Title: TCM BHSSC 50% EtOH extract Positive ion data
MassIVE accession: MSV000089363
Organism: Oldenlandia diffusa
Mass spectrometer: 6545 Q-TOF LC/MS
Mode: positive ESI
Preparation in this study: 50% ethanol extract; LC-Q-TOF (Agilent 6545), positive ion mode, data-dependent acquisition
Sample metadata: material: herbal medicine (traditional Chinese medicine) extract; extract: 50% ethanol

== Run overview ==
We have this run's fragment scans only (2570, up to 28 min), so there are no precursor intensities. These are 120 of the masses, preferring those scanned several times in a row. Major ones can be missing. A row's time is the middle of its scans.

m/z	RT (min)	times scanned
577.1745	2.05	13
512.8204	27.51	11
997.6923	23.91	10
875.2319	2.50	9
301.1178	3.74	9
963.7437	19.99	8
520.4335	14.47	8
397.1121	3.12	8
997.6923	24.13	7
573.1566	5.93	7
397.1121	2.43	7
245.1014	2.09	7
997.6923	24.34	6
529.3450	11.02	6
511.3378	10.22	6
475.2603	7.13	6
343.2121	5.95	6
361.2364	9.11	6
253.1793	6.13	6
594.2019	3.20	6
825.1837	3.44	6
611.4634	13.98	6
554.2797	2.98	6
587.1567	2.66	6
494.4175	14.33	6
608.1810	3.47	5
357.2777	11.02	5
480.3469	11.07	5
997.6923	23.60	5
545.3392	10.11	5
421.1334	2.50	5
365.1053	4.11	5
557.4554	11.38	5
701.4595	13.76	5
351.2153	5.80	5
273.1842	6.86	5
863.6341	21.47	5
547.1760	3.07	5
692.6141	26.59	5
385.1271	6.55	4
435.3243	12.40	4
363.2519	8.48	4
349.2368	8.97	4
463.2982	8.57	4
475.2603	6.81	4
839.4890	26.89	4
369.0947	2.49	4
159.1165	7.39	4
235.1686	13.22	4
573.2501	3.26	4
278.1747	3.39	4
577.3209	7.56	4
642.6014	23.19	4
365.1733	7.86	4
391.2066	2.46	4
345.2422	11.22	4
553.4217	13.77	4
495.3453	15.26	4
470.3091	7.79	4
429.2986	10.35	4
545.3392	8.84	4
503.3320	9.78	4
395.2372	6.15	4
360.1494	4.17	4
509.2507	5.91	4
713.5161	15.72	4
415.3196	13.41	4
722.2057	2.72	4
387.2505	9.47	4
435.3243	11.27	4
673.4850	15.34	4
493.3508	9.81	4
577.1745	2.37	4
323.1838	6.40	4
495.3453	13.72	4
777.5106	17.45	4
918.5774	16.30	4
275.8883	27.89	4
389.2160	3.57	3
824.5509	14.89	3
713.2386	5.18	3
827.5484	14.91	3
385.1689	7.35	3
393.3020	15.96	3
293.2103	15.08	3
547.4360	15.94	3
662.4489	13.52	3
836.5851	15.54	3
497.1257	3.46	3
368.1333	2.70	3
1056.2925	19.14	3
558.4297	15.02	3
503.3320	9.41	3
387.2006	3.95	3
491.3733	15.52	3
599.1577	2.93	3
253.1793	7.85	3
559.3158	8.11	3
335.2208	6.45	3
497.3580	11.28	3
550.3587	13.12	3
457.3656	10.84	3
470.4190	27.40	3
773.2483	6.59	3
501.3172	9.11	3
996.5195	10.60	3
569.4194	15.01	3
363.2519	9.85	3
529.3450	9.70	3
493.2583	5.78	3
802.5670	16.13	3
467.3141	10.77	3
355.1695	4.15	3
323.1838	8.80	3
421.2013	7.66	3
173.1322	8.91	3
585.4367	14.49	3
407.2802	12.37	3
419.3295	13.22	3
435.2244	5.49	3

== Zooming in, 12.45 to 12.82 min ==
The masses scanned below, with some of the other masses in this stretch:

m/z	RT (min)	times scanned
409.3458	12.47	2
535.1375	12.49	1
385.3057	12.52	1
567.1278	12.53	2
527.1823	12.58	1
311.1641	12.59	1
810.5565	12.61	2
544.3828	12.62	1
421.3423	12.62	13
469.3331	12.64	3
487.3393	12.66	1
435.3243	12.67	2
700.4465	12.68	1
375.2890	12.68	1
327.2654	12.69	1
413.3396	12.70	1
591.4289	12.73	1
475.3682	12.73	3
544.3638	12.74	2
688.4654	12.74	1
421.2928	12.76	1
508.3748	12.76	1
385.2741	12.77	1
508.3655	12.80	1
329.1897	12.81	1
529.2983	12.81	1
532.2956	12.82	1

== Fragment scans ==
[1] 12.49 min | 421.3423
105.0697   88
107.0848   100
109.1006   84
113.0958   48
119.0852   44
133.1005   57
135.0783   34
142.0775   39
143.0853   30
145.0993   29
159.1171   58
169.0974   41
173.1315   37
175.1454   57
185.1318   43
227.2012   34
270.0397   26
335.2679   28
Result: Candidate ion formulas, none certain: C25H45N2O3+, score 0.51. The first would be C25H44N2O3 as [M+H]+. If C25H45N2O3+: peaks explained: 109.1006 C8H13+, 107.0848 C8H11+, 105.0697 C8H9+.

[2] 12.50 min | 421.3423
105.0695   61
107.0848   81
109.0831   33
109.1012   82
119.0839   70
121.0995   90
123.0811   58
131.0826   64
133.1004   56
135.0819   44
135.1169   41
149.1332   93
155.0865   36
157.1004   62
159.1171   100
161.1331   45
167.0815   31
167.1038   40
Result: Fragments with one fitting formula: 159.1171 C12H15+, 149.1332 C11H17+, 123.0811 C8H11O+, 109.1012 C8H13+, 105.0695 C8H9+. Candidate ion formulas, none certain: C25H45N2O3+, score 0.47.

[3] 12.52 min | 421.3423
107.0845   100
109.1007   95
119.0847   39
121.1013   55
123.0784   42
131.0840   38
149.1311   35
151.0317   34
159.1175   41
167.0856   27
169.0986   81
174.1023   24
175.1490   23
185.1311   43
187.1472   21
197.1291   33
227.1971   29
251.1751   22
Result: Fragments with one fitting formula: 121.1013 C9H13+, 109.1007 C8H13+.

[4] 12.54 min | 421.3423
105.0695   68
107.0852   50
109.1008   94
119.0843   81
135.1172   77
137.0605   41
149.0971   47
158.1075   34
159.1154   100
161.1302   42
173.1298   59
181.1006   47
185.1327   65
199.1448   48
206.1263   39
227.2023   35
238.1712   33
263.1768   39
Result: Fragments with one fitting formula: 135.1172 C10H15+, 109.1008 C8H13+, 107.0852 C8H11+, 105.0695 C8H9+. Candidate ion formulas, none certain: C25H45N2O3+, score 0.43.

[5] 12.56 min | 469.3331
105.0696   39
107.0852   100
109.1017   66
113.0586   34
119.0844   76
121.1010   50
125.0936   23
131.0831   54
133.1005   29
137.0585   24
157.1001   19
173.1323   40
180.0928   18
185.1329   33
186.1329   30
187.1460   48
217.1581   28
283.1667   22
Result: Ion formula probably C30H45O4+.

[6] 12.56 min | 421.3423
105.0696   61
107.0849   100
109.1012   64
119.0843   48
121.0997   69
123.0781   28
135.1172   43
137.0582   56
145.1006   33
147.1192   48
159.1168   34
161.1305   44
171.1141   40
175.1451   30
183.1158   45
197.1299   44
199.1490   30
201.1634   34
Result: Fragments with one fitting formula: 159.1168 C12H15+, 145.1006 C11H13+, 135.1172 C10H15+, 109.1012 C8H13+, 105.0696 C8H9+. Candidate ion formulas, none certain: C25H45N2O3+, score 0.42.

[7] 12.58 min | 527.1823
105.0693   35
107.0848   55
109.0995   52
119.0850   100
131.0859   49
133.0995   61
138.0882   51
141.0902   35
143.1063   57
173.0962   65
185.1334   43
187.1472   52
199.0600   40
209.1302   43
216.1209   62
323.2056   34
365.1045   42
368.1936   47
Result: Fragments with one fitting formula: 131.0859 C10H11+, 119.0850 C9H11+, 105.0693 C8H9+.

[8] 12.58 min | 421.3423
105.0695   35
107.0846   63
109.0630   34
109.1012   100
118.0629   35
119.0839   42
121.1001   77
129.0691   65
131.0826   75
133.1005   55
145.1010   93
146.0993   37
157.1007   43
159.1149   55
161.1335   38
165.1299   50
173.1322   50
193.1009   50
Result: Fragments with one fitting formula: 173.1322 C13H17+, 157.1007 C12H13+, 145.1010 C11H13+, 133.1005 C10H13+, 109.1012 C8H13+. Candidate ion formulas, none certain: C25H45N2O3+, score 0.42.

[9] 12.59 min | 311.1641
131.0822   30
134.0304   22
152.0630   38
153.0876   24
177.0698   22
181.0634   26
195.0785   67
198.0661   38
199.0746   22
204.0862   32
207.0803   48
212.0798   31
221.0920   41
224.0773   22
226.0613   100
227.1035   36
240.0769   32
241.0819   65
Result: Assigned product ions: 207.0803 C15H11O+, 199.0746 C13H11O2+, 195.0785 C14H11O+, 181.0634 C13H9O+. Ion C20H23O3+, likely [M+H]+ of C20H22O3; structure open.

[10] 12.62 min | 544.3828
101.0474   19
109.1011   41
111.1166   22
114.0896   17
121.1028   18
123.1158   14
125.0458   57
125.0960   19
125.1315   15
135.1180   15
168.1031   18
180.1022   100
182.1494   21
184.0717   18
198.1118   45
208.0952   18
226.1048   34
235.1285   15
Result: Fragments with one fitting formula: 125.1315 C9H17+, 111.1166 C8H15+, 109.1011 C8H13+.

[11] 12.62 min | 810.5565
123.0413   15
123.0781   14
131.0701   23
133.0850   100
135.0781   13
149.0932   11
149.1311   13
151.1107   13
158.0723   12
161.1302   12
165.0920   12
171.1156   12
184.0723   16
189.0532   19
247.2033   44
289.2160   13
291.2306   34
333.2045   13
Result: Unassigned.

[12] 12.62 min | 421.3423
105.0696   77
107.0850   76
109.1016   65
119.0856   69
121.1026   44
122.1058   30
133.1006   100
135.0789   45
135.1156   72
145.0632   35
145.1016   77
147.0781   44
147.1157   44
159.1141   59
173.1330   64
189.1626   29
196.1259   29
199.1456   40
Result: Fragments with one fitting formula: 145.1016 C11H13+, 133.1006 C10H13+, 119.0856 C9H11+, 107.0850 C8H11+, 105.0696 C8H9+. Candidate ion formulas, none certain: C25H45N2O3+, score 0.47.

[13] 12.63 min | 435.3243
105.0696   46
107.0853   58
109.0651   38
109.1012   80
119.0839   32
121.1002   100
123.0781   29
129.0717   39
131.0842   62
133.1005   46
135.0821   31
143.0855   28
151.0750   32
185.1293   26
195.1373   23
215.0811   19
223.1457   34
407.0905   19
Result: Ion formula probably C30H43O2+. Another ion of the same compound would help confirm this.

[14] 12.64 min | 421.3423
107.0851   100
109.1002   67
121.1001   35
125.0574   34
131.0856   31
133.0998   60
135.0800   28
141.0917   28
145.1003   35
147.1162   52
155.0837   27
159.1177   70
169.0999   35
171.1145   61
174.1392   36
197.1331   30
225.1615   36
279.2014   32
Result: Ion formula probably C30H45O+. Another ion of the same compound would help confirm this.

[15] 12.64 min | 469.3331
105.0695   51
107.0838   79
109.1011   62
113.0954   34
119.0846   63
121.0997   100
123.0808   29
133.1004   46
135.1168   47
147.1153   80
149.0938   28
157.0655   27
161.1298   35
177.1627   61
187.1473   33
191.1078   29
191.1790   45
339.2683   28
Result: Fragments: 177.1627 C13H21+, 147.1153 C11H15+, 121.0997 C9H13+, 119.0846 C9H11+, 109.1011 C8H13+, 107.0838 C8H11+. Ion formula probably C30H45O4+.

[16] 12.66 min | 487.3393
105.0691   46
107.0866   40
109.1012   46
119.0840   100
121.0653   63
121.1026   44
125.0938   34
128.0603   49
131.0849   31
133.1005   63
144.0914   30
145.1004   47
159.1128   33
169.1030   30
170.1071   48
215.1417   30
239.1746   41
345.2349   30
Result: Peaks explained: 133.1005 C10H13+, 121.0653 C8H9O+, 119.0840 C9H11+. Ion formula probably C30H47O5+.

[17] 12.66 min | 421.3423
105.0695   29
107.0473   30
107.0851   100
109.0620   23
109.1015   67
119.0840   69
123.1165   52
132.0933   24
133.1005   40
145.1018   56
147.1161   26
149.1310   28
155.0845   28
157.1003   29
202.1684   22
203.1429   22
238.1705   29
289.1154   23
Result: Ion formula probably C30H45O+. Another ion of the same compound would help confirm this.

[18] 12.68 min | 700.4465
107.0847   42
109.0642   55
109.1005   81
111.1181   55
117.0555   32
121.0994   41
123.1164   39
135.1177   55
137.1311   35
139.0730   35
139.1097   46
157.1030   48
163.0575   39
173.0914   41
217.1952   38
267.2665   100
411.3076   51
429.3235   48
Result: Fragments with one fitting formula: 135.1177 C10H15+, 123.1164 C9H15+.

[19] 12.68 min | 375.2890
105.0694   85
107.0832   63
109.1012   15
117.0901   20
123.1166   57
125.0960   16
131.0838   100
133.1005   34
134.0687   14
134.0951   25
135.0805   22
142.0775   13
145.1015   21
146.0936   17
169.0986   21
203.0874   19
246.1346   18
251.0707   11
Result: Fragments with one fitting formula: 145.1015 C11H13+, 133.1005 C10H13+, 123.1166 C9H15+, 109.1012 C8H13+, 105.0694 C8H9+.

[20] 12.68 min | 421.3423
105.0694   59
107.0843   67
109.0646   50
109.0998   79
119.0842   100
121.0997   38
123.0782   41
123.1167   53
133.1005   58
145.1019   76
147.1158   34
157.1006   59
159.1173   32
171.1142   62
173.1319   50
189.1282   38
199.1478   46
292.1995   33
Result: Ion formula probably C30H45O+. Another ion of the same compound would help confirm this.

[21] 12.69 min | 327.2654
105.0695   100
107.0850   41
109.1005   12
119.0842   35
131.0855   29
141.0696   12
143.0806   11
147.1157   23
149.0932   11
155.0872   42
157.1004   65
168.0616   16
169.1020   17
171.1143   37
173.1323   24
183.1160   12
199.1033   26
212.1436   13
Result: Fragments with one fitting formula: 173.1323 C13H17+, 157.1004 C12H13+, 131.0855 C10H11+, 107.0850 C8H11+, 105.0695 C8H9+.

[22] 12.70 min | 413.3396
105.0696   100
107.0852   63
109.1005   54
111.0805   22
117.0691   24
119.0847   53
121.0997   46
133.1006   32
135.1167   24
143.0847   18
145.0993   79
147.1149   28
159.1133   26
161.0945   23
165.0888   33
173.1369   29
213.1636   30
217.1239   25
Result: Fragment formulas: 145.0993 C11H13+, 109.1005 C8H13+, 107.0852 C8H11+, 105.0696 C8H9+. Ion formula probably C28H45O2+.
Structure candidates for C28H44O2 [M+H]+, most likely first:
1alpha-hydroxyvitamin D2, C=C1C(=CC=C2CCCC3(C)C2CCC3C(C)C=CC(C)C(C)C)CC(O)CC1O: 0.46
other: 0.54

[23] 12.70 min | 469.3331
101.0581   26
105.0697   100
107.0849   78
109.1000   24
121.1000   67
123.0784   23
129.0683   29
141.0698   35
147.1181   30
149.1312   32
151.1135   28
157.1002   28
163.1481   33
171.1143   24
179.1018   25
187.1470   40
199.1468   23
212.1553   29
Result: Fragment formulas: 187.1470 C14H19+, 163.1481 C12H19+, 141.0698 C11H9+, 121.1000 C9H13+, 107.0849 C8H11+, 105.0697 C8H9+. Ion formula probably C30H45O4+.

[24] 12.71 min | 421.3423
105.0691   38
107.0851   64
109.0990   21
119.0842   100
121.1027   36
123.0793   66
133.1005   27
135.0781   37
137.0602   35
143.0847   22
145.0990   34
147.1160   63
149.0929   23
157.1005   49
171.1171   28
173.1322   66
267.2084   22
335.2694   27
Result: Fragments with one fitting formula: 173.1322 C13H17+, 171.1171 C13H15+, 157.1005 C12H13+, 133.1005 C10H13+, 107.0851 C8H11+. Candidate ion formulas, none certain: C25H45N2O3+, score 0.42.

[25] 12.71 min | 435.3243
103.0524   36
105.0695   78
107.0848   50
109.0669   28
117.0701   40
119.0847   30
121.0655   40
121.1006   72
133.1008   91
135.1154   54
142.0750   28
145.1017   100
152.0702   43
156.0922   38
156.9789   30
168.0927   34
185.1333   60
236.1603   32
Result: Ion formula probably C30H43O2+. Another ion of the same compound would help confirm this.

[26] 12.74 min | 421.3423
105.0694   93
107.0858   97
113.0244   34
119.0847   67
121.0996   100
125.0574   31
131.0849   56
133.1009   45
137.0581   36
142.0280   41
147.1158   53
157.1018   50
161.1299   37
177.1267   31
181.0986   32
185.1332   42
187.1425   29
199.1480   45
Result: Candidate ion formulas, none certain: C25H45N2O3+, score 0.59. The first would be C25H44N2O3 as [M+H]+. If C25H45N2O3+: assigned ions: 147.1158 C11H15+, 131.0849 C10H11+, 121.0996 C9H13+, 119.0847 C9H11+, 107.0858 C8H11+, 105.0694 C8H9+.

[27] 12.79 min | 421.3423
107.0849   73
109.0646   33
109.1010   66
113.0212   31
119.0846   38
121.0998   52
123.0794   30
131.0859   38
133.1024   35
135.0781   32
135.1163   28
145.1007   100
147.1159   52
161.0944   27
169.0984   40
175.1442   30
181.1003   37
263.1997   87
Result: Fragments with one fitting formula: 145.1007 C11H13+, 135.1163 C10H15+, 131.0859 C10H11+, 109.1010 C8H13+. Candidate ion formulas, none certain: C25H45N2O3+, score 0.45.

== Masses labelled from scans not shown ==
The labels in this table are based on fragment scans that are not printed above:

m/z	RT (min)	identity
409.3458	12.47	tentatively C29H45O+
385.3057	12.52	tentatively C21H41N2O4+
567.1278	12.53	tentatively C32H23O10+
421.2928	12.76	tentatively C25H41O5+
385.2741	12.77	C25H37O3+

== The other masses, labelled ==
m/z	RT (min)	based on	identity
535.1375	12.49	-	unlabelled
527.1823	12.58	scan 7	unlabelled
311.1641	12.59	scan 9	probably C20H22O3 [M+H]+
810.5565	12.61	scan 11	unlabelled
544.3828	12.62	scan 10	unlabelled
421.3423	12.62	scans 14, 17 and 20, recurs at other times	tentatively C30H45O+ (perhaps background, or a peak's tail)
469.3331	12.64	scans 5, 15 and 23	tentatively C30H45O4+
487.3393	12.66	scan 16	tentatively C30H47O5+
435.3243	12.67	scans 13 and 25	tentatively C30H43O2+
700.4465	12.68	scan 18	unlabelled
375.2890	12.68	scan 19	unlabelled
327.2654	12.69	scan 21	unlabelled
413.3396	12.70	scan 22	tentatively C28H45O2+
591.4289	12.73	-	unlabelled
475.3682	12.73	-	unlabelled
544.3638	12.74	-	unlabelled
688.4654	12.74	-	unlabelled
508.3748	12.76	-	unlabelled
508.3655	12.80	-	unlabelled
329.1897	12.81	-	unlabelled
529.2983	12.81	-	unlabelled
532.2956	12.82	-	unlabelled